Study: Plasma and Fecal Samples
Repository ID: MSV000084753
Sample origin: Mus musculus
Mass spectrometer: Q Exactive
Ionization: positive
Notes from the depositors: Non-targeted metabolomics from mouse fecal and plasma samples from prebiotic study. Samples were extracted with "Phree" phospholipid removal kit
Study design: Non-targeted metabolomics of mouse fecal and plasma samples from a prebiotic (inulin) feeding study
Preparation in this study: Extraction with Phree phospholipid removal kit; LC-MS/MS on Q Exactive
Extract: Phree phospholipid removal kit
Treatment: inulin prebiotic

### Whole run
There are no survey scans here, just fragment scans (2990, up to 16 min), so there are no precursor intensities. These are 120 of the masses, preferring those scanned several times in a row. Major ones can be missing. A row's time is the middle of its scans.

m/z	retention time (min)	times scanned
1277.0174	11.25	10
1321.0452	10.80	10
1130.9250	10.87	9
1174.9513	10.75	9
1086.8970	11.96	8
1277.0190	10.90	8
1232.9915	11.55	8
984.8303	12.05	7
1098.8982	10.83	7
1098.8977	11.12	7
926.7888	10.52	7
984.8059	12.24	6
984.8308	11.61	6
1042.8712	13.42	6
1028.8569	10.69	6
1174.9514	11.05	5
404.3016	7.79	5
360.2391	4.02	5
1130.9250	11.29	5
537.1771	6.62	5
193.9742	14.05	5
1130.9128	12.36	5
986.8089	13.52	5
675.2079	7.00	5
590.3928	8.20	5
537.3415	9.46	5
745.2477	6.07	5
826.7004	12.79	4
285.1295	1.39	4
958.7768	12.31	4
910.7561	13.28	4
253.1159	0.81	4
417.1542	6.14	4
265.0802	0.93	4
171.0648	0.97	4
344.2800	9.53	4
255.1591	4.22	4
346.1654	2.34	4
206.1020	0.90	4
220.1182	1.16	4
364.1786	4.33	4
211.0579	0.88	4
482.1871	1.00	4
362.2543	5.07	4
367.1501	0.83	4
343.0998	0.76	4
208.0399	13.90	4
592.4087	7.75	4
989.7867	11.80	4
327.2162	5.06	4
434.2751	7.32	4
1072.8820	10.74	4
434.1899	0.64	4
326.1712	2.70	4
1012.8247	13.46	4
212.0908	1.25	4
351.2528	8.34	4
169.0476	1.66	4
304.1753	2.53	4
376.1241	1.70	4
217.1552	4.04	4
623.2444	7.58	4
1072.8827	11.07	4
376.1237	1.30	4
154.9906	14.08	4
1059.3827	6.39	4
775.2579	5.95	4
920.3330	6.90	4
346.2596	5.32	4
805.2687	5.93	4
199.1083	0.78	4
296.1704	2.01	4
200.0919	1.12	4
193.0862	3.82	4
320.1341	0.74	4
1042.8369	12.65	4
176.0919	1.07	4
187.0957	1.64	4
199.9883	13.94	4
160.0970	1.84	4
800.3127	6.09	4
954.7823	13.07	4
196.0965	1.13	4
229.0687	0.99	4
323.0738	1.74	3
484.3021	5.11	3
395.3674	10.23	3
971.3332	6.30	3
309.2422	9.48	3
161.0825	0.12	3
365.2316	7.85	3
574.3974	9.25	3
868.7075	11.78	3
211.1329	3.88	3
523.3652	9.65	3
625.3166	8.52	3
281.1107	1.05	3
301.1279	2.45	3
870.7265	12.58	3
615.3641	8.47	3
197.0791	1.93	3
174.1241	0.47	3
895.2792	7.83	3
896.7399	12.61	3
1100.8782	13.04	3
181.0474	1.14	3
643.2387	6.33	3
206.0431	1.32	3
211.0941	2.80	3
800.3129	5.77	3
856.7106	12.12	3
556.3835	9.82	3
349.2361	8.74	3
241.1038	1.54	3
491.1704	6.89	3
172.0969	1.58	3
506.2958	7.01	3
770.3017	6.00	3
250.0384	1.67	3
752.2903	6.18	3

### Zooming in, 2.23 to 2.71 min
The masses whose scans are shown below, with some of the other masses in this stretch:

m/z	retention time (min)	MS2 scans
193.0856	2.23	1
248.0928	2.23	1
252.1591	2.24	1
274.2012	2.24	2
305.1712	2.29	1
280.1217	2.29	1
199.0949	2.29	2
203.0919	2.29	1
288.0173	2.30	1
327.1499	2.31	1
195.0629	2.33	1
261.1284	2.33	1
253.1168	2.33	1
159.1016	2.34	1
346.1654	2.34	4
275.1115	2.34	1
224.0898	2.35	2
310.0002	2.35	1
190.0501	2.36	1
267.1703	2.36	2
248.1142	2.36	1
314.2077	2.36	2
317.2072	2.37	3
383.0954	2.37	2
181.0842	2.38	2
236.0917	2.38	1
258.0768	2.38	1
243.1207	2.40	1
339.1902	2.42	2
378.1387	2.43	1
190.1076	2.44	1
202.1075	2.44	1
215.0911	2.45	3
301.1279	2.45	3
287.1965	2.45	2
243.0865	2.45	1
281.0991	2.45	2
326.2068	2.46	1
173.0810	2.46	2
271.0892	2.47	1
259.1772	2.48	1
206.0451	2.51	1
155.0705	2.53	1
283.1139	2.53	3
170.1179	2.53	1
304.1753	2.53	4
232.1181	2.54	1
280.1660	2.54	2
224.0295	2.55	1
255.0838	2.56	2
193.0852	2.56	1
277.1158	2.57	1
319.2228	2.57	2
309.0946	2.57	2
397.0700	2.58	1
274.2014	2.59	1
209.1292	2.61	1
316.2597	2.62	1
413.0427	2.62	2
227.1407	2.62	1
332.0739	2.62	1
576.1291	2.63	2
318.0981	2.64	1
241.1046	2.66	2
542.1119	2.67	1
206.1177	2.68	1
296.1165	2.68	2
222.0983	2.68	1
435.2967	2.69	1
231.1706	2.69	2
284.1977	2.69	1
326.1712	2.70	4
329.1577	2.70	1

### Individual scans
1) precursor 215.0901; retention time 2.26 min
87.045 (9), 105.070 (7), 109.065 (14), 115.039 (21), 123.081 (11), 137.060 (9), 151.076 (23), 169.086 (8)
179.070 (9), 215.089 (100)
Mass differences fit 2 H2O to 179.070. Low-mass fragments fit 137.060 C8H9O2+, 123.081 C8H11O+, 115.039 C5H7O3+, 109.065 C7H9O+, 105.070 C8H9+, 87.045 C4H7O2+.

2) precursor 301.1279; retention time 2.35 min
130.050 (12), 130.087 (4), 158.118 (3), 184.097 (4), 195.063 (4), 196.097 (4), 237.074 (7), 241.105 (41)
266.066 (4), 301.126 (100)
Low-mass fragments fit 158.118 C8H16NO2+, 130.087 C6H12NO2+, 130.050 C5H8NO3+.

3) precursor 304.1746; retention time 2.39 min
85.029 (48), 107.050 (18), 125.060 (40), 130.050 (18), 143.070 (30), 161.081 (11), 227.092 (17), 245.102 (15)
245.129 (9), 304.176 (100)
acylcarnitine; CAR 7:1;O2; C14H25NO6; [M+H]+.
Assigned peaks: m/z 304.176 precursor; m/z 245.102 C11H17O6+; m/z 227.092 C11H15O5+; m/z 161.081 C7H13O4+; m/z 143.070 C7H11O3+; m/z 130.050 C5H8NO3+; m/z 125.060 C7H9O2+; m/z 107.050 C7H7O+; m/z 85.029 C4H5O2+

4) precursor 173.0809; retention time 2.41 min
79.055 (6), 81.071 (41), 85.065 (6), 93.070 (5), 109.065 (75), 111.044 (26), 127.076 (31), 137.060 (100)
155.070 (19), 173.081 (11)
Composition C8H13O4+; not identified further.
Assigned peaks: m/z 173.081 precursor; m/z 155.070 C8H11O3+; m/z 137.060 C8H9O2+; m/z 127.076 C7H11O2+; m/z 111.044 C6H7O2+; m/z 109.065 C7H9O+; m/z 93.070 C7H9+; m/z 85.065 C5H9O+; m/z 81.071 C6H9+; m/z 79.055 C6H7+

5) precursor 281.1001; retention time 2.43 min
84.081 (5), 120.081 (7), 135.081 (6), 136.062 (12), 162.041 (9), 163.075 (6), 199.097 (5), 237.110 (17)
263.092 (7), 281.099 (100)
Ion C10H13N6O4+, likely [M+H]+ of C10H12N6O4; structure open. A better scan would help confirm this.
Assigned peaks: m/z 281.099 precursor; m/z 237.110 C9H13N6O2+; m/z 162.041 C6H4N5O+; m/z 136.062 C5H6N5+; m/z 84.081 C5H10N+
Structure candidates for C10H12N6O4 [M+H]+, most likely first: 3-hydroxy-2-(7H-purin-6-ylcarbamoylamino)butanoic acid, CC(O)C(NC(=O)Nc1ncnc2nc[nH]c12)C(=O)O, p=0.46; other, p=0.54

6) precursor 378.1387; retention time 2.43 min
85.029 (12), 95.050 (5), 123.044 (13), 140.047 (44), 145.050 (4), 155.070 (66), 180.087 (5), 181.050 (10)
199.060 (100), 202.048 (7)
[M+NH4]+ of C15H20O10: Glucosyringic acid, COc1cc(C(=O)O)cc(OC)c1OC1OC(CO)C(O)C(O)C1O, or an isomer much like it.
Assigned peaks: m/z 199.060 C9H11O5+; m/z 181.050 C9H9O4+; m/z 180.087 C6H14NO5+; m/z 155.070 C8H11O3+; m/z 145.050 C6H9O4+; m/z 140.047 C7H8O3+•; m/z 123.044 C7H7O2+; m/z 95.050 C6H7O+; m/z 85.029 C4H5O2+
Structure candidates for C15H20O10 [M+NH4]+, most likely first: Glucosyringic acid, COc1cc(C(=O)O)cc(OC)c1OC1OC(CO)C(O)C(O)C1O, p=0.40; Benzoic acid + 1O, 2MeO, O-Hex, COc1cc(C(=O)OC2OC(CO)C(O)C(O)C2O)cc(OC)c1O, p=0.12; other, p=0.48

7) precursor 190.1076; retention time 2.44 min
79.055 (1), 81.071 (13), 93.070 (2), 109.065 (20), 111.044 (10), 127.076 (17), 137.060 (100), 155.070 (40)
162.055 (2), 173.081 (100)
Composition C8H16NO4+; not identified further.
Assigned peaks: m/z 173.081 C8H13O4+; m/z 155.070 C8H11O3+; m/z 137.060 C8H9O2+; m/z 127.076 C7H11O2+; m/z 111.044 C6H7O2+; m/z 109.065 C7H9O+; m/z 81.071 C6H9+

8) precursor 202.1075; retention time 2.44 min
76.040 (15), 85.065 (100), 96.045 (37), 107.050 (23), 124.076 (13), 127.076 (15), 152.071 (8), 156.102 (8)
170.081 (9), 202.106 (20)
Composition C9H16NO4+; not identified further.
Assigned peaks: m/z 202.106 precursor; m/z 170.081 C8H12NO3+; m/z 156.102 C8H14NO2+; m/z 152.071 C8H10NO2+; m/z 127.076 C7H11O2+; m/z 124.076 C7H10NO+; m/z 107.050 C7H7O+; m/z 96.045 C5H6NO+; m/z 85.065 C5H9O+; m/z 76.040 C2H6NO2+

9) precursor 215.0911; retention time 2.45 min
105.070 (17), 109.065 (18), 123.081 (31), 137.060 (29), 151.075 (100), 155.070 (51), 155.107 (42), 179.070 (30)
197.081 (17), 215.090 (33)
Tentative composition C10H15O5+. This spectrum alone may not be enough to confirm it.
Assigned peaks: m/z 215.090 precursor; m/z 197.081 C10H13O4+; m/z 179.070 C10H11O3+; m/z 155.070 C8H11O3+; m/z 151.075 C9H11O2+; m/z 137.060 C8H9O2+; m/z 123.081 C8H11O+; m/z 109.065 C7H9O+; m/z 105.070 C8H9+

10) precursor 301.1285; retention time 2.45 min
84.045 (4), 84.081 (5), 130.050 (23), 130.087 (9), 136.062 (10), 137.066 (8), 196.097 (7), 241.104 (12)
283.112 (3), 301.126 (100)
Low-mass fragments fit 136.062 C5H6N5+, 130.087 C6H12NO2+, 130.050 C5H8NO3+, 84.081 C5H10N+, 84.045 C4H6NO+. Commonly read as 136.062 (protonated adenine), 84.081 (lysine or pipecolate immonium), 84.045 (glutamate or glutamine fragment), though other structures fit.

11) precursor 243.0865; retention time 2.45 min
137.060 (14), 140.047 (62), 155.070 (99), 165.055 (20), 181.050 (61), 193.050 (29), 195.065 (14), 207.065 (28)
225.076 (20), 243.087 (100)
Ion C11H15O6+, likely [M+H]+ of C11H14O6; structure open.
Assigned peaks: m/z 243.087 precursor; m/z 225.076 C11H13O5+; m/z 207.065 C11H11O4+; m/z 195.065 C10H11O4+; m/z 193.050 C10H9O4+; m/z 181.050 C9H9O4+; m/z 165.055 C9H9O3+; m/z 155.070 C8H11O3+; m/z 140.047 C7H8O3+•; m/z 137.060 C8H9O2+
Structure candidates for C11H14O6 [M+H]+, most likely first: 2,3-dihydroxy-1-(4-hydroxy-3,5-dimethoxyphenyl)propan-1-one, COc1cc(C(=O)C(O)CO)cc(OC)c1O, p=0.48; methyl 2-hydroxy-2-(4-hydroxy-3,5-dimethoxyphenyl)acetate, COC(=O)C(O)c1cc(OC)c(O)c(OC)c1, p=0.04; other, p=0.48

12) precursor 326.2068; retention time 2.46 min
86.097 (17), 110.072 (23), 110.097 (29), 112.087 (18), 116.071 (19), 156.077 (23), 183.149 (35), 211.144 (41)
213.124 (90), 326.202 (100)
Formula candidates: C16H28N3O4+ 0.84. The first would be C16H27N3O4 as [M+H]+. Under C16H28N3O4+: assigned product ions: 213.124 C10H17N2O3+, 211.144 C11H19N2O2+, 183.149 C10H19N2O+, 156.077 C6H10N3O2+, 116.071 C5H10NO2+, 112.087 C5H10N3+, 110.097 C7H12N+, 110.072 C5H8N3+, 86.097 C5H12N+.

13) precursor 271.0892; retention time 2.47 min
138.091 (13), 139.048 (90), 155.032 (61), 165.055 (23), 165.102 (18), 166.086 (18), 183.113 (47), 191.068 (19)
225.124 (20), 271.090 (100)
Mass differences fit C5H8O4 to 139.048.

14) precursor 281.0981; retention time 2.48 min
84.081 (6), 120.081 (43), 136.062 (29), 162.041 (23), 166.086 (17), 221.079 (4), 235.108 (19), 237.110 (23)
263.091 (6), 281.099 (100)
Mass differences fit CO2 to 237.110. Low-mass fragments fit 162.041 C6H4N5O+, 136.062 C5H6N5+, 84.081 C5H10N+. Commonly read as 136.062 (protonated adenine), though other structures fit.

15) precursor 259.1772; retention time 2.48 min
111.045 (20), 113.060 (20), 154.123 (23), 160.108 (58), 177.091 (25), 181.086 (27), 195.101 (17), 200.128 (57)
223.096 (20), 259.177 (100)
Tentative composition C11H23N4O3+. A better scan would help confirm this.
Assigned peaks: m/z 259.177 precursor; m/z 200.128 C10H18NO3+; m/z 195.101 C9H13N3O2+•; m/z 181.086 C8H11N3O2+•; m/z 177.091 C9H11N3O+•; m/z 160.108 C6H14N3O2+; m/z 154.123 C9H16NO+; m/z 113.060 C6H9O2+; m/z 111.045 C6H7O2+
Structure candidates for C11H22N4O3 [M+H]+, most likely first: CC(C)C(NC(=O)CCCCNC(=N)N)C(=O)O (in silico), p=0.10; other, p=0.90

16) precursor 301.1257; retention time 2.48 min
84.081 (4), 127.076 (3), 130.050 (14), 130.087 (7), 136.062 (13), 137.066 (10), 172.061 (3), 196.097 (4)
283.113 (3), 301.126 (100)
Low-mass fragments fit 136.062 C5H6N5+, 130.087 C6H12NO2+, 130.050 C5H8NO3+, 127.076 C7H11O2+, 84.081 C5H10N+. Commonly read as 136.062 (protonated adenine), 84.081 (lysine or pipecolate immonium), though other structures fit.

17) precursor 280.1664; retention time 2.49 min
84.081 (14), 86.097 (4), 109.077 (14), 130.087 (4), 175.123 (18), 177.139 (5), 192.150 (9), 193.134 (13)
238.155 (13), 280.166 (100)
Ion C14H22N3O3+, likely [M+H]+ of C14H21N3O3; structure open.
Assigned peaks: m/z 280.166 precursor; m/z 238.155 C12H20N3O2+; m/z 193.134 C11H17N2O+; m/z 192.150 C11H18N3+; m/z 177.139 C11H17N2+; m/z 175.123 C11H15N2+; m/z 130.087 C6H12NO2+; m/z 109.077 C6H9N2+; m/z 86.097 C5H12N+; m/z 84.081 C5H10N+

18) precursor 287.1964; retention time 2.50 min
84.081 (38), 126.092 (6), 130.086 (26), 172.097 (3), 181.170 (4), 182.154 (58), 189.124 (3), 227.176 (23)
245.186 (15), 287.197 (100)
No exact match. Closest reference: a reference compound, CCCNCCCCC(NC(C)=O)C(=O)O ([M+H]+ 231.1703), shifted by +56.0262 (+C3H4O). Formula C14H26N2O4, [M+H]+. The link is tentative.
Assigned peaks: m/z 287.197 precursor; m/z 245.186 C12H25N2O3+; m/z 227.176 C12H23N2O2+; m/z 182.154 C11H20NO+; m/z 172.097 C8H14NO3+; m/z 130.086 C6H12NO2+; m/z 126.092 C7H12NO+; m/z 84.081 C5H10N+

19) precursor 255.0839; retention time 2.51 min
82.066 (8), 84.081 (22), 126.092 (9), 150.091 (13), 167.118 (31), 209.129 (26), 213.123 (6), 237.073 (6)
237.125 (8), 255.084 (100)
Mass differences fit H2O to 237.073. Low-mass fragments fit 150.091 C9H12NO+.

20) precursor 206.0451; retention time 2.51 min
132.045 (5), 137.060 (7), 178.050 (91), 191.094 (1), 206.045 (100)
Ion C10H8NO4+, likely [M+H]+ of C10H7NO4; structure open.
Assigned peaks: m/z 206.045 precursor; m/z 178.050 C9H8NO3+; m/z 132.045 C8H6NO+

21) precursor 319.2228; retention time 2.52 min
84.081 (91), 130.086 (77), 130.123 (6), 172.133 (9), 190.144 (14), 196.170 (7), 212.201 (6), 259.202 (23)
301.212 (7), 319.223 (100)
Ion C15H31N2O5+, likely [M+H]+ of C15H30N2O5; structure open. Likely class: Carboxylic acids and derivatives.
Assigned peaks: m/z 319.223 precursor; m/z 301.212 C15H29N2O4+; m/z 259.202 C13H27N2O3+; m/z 212.201 C13H26NO+; m/z 196.170 C12H22NO+; m/z 190.144 C9H20NO3+; m/z 172.133 C9H18NO2+; m/z 130.123 C7H16NO+; m/z 130.086 C6H12NO2+; m/z 84.081 C5H10N+

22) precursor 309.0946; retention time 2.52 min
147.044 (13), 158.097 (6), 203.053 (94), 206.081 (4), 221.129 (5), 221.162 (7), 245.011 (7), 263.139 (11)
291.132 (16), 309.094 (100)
Tentatively 2-hydroxybenzyl beta-d-glucopyranoside, OCC1OC(OCc2ccccc2O)C(O)C(O)C1O or a related isomer (C13H18O7, [M+Na]+).
Assigned peaks: m/z 309.094 precursor; m/z 203.053 C6H12NaO6+; m/z 147.044 C9H7O2+
Structure candidates for C13H18O7 [M+Na]+, most likely first: 2-hydroxybenzyl beta-d-glucopyranoside, OCC1OC(OCc2ccccc2O)C(O)C(O)C1O, p=0.42; other, p=0.58

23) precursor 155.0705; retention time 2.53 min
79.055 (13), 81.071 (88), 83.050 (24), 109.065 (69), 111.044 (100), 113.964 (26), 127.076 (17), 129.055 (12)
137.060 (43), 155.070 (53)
Composition C8H11O3+; not identified further.
Assigned peaks: m/z 155.070 precursor; m/z 137.060 C8H9O2+; m/z 129.055 C6H9O3+; m/z 127.076 C7H11O2+; m/z 111.044 C6H7O2+; m/z 109.065 C7H9O+; m/z 83.050 C5H7O+; m/z 81.071 C6H9+; m/z 79.055 C6H7+

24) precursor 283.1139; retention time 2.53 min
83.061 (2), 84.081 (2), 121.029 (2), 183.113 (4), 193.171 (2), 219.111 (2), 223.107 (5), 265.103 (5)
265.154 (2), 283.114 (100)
Mass differences fit H2O to 265.103. Low-mass fragments fit 83.061 C4H7N2+.

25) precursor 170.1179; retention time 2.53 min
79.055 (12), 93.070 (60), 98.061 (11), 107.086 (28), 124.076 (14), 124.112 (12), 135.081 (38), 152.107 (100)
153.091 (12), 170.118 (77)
Ion C9H16NO2+, likely [M+H]+ of C9H15NO2; structure open.
Assigned peaks: m/z 170.118 precursor; m/z 153.091 C9H13O2+; m/z 152.107 C9H14NO+; m/z 135.081 C9H11O+; m/z 124.112 C8H14N+; m/z 124.076 C7H10NO+; m/z 107.086 C8H11+; m/z 98.061 C5H8NO+; m/z 93.070 C7H9+; m/z 79.055 C6H7+

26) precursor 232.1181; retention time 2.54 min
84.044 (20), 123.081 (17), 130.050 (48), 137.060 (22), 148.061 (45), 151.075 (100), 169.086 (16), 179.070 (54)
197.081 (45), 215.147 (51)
Tentative composition C10H18NO5+.
Assigned peaks: m/z 197.081 C10H13O4+; m/z 179.070 C10H11O3+; m/z 169.086 C9H13O3+; m/z 151.075 C9H11O2+; m/z 148.061 C5H10NO4+; m/z 137.060 C8H9O2+; m/z 130.050 C5H8NO3+; m/z 123.081 C8H11O+; m/z 84.044 C4H6NO+

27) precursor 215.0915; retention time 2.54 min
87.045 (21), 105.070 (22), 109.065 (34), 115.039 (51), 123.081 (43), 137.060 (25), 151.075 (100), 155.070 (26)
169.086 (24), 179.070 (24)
Tentative composition C10H15O5+. Another ion of the same compound would help confirm this.
Assigned peaks: m/z 179.070 C10H11O3+; m/z 169.086 C9H13O3+; m/z 155.070 C8H11O3+; m/z 151.075 C9H11O2+; m/z 137.060 C8H9O2+; m/z 123.081 C8H11O+; m/z 115.039 C5H7O3+; m/z 109.065 C7H9O+; m/z 105.070 C8H9+; m/z 87.045 C4H7O2+

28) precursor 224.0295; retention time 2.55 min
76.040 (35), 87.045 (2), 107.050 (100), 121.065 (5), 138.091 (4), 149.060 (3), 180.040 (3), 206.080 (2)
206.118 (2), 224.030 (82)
Low-mass fragments fit 76.040 C2H6NO2+.

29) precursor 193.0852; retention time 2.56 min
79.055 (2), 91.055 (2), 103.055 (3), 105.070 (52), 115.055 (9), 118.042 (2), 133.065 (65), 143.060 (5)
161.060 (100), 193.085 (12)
Composition C11H13O3+; not identified further.
Assigned peaks: m/z 193.085 precursor; m/z 161.060 C10H9O2+; m/z 133.065 C9H9O+; m/z 115.055 C9H7+; m/z 105.070 C8H9+

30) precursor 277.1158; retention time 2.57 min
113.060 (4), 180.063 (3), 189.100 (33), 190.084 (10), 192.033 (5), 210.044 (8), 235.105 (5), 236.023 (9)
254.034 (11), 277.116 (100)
Ion C12H18N2NaO4+, likely [M+Na]+ of C12H18N2O4; structure open.
Assigned peaks: m/z 277.116 precursor; m/z 235.105 C10H16N2NaO3+; m/z 190.084 C9H13NNaO2+; m/z 189.100 C9H14N2NaO+; m/z 180.063 C7H11NNaO3+; m/z 113.060 C6H9O2+

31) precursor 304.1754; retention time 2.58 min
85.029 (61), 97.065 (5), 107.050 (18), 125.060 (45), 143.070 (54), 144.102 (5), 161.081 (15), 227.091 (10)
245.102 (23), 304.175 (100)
Level 3: CAR 7:1;O2 | C14H25NO6 | [M+H]+. Only the carbons, unsaturation and extra oxygens of the chain are known.
Assigned peaks: m/z 304.175 precursor; m/z 245.102 C11H17O6+; m/z 227.091 C11H15O5+; m/z 161.081 C7H13O4+; m/z 144.102 C7H14NO2+; m/z 143.070 C7H11O3+; m/z 125.060 C7H9O2+; m/z 107.050 C7H7O+; m/z 97.065 C6H9O+; m/z 85.029 C4H5O2+

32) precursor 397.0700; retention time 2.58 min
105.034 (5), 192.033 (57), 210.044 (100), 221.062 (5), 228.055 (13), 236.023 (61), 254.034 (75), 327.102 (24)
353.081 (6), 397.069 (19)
Formula candidates: C16H17N2O8S+ 0.60. The first would be C16H16N2O8S as [M+H]+. Under C16H17N2O8S+: assigned product ions: 353.081 C15H17N2O6S+, 254.034 C7H12NO7S+, 236.023 C7H10NO6S+, 210.044 C6H12NO5S+, 192.033 C6H10NO4S+, 105.034 C7H5O+.

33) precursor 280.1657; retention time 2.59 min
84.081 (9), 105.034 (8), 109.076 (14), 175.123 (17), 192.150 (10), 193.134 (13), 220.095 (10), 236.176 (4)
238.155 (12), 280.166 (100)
Ion C14H22N3O3+, likely [M+H]+ of C14H21N3O3; structure open.
Assigned peaks: m/z 280.166 precursor; m/z 238.155 C12H20N3O2+; m/z 236.176 C13H22N3O+; m/z 193.134 C11H17N2O+; m/z 192.150 C11H18N3+; m/z 175.123 C11H15N2+; m/z 109.076 C6H9N2+; m/z 105.034 C7H5O+; m/z 84.081 C5H10N+

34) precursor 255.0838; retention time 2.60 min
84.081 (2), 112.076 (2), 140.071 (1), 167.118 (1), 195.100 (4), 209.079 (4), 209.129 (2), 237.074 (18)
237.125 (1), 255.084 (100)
Mass differences fit H2O to 237.074, CH2O2 to 209.079. Low-mass fragments fit 112.076 C6H10NO+.

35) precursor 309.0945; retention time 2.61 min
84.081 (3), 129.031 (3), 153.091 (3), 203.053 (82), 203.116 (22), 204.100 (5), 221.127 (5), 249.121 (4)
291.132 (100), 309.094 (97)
Composition C13H18NaO7+; not identified further.

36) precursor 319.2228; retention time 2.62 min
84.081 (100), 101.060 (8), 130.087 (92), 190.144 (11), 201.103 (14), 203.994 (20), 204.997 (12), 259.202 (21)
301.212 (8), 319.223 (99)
Ion C15H31N2O5+, likely [M+H]+ of C15H30N2O5; structure open. Likely class: Carboxylic acids and derivatives.
Assigned peaks: m/z 319.223 precursor; m/z 301.212 C15H29N2O4+; m/z 259.202 C13H27N2O3+; m/z 190.144 C9H20NO3+; m/z 130.087 C6H12NO2+; m/z 101.060 C5H9O2+; m/z 84.081 C5H10N+

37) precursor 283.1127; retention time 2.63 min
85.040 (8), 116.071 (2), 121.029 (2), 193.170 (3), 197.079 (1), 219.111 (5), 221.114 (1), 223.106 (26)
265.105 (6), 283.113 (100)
Formula candidates: C9H19N2O8+ 0.14. Low-mass fragments fit 116.071 C5H10NO2+, 85.040 C3H5N2O+.

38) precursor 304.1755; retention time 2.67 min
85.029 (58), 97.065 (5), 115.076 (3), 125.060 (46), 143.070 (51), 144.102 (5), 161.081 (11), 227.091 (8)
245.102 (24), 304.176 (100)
[M+H]+ of CAR 7:1;O2, C14H25NO6 (rule-based lipid annotation).
Assigned peaks: m/z 304.176 precursor; m/z 245.102 C11H17O6+; m/z 227.091 C11H15O5+; m/z 161.081 C7H13O4+; m/z 144.102 C7H14NO2+; m/z 143.070 C7H11O3+; m/z 125.060 C7H9O2+; m/z 115.076 C6H11O2+; m/z 97.065 C6H9O+; m/z 85.029 C4H5O2+

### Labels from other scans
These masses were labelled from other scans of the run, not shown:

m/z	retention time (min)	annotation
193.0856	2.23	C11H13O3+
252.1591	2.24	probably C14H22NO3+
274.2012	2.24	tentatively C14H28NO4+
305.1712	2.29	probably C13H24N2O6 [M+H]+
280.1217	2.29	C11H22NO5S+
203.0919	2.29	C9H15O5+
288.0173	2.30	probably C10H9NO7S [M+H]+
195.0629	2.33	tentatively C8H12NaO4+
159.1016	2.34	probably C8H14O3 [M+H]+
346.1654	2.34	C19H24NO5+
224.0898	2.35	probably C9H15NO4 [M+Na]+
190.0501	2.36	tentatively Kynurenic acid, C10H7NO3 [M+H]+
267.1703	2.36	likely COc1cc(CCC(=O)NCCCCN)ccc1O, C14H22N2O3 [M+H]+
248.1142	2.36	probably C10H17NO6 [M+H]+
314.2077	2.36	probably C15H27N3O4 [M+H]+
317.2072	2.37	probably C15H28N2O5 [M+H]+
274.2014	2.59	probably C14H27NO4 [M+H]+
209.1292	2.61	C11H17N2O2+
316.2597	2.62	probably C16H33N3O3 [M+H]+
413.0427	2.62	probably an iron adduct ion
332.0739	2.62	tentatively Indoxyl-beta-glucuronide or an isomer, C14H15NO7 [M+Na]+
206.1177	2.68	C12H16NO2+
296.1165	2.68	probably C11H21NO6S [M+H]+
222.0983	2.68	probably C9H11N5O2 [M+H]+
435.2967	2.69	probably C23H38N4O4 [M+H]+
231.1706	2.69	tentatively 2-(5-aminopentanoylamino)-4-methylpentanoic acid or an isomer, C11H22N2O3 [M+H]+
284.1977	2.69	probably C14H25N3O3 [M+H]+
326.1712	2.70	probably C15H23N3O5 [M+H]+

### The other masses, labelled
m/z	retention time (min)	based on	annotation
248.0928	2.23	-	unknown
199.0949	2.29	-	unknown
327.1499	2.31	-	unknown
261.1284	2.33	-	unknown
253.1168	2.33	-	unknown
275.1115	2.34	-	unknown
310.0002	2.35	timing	probably [M+Na]+ of the molecule that gives 288.0173 (C10H9NO7S)
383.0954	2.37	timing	probably [M+Na]+ of the molecule that gives 378.1387 (Glucosyringic acid or an isomer)
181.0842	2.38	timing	probably [M+Na]+ of the molecule that gives 159.1016 (C8H14O3)
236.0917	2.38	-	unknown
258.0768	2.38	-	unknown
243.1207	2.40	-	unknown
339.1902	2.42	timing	probably [M+Na]+ of the molecule that gives 317.2072 (C15H28N2O5)
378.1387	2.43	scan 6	Glucosyringic acid or an isomer, C15H20O10 [M+NH4]+
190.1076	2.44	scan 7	C8H16NO4+
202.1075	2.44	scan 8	C9H16NO4+
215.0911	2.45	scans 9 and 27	tentatively C10H15O5+
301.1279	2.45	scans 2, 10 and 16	unknown
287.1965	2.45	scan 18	probably C14H26N2O4 [M+H]+
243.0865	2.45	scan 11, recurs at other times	probably C11H14O6 [M+H]+ (perhaps background, or a peak's tail)
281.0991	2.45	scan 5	probably C10H12N6O4 [M+H]+
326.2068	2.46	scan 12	unknown
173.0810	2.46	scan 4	C8H13O4+
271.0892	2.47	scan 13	unknown
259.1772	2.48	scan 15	tentatively C11H23N4O3+
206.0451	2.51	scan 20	probably C10H7NO4 [M+H]+
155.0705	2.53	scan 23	C8H11O3+
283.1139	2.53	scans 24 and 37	unknown
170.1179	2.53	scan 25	probably C9H15NO2 [M+H]+
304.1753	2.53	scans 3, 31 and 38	CAR 7:1;O2, C14H25NO6 [M+H]+
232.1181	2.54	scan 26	tentatively C10H18NO5+
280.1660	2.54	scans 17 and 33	probably C14H21N3O3 [M+H]+
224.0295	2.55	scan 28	unknown
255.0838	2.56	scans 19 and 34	unknown
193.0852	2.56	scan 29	C11H13O3+
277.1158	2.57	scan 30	probably C12H18N2O4 [M+Na]+
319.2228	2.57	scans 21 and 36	probably C15H30N2O5 [M+H]+
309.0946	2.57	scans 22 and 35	tentatively 2-hydroxybenzyl beta-d-glucopyranoside or an isomer, C13H18O7 [M+Na]+
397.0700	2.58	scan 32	unknown
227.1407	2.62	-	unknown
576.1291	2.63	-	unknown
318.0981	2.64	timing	probably [M+Na]+ of the molecule that gives 296.1165 (C11H21NO6S)
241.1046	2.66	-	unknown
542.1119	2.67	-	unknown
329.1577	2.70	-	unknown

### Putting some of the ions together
- At 2.30 min, 2 masses probably come from one molecule, C10H9NO7S: 288.0173 [M+H]+ and 310.0002 [M+Na]+.
- At 2.34 min, 2 masses probably come from one molecule, C8H14O3: 159.1016 [M+H]+ and 181.0842 [M+Na]+.
- At 2.37 min, 2 masses probably come from one molecule, C15H28N2O5: 317.2072 [M+H]+ and 339.1902 [M+Na]+.
- At 2.43 min, 2 masses probably come from one molecule, Glucosyringic acid or an isomer (C15H20O10): 378.1387 [M+NH4]+ and 383.0954 [M+Na]+.
- At 2.68 min, 2 masses probably come from one molecule, C11H21NO6S: 296.1165 [M+H]+ and 318.0981 [M+Na]+.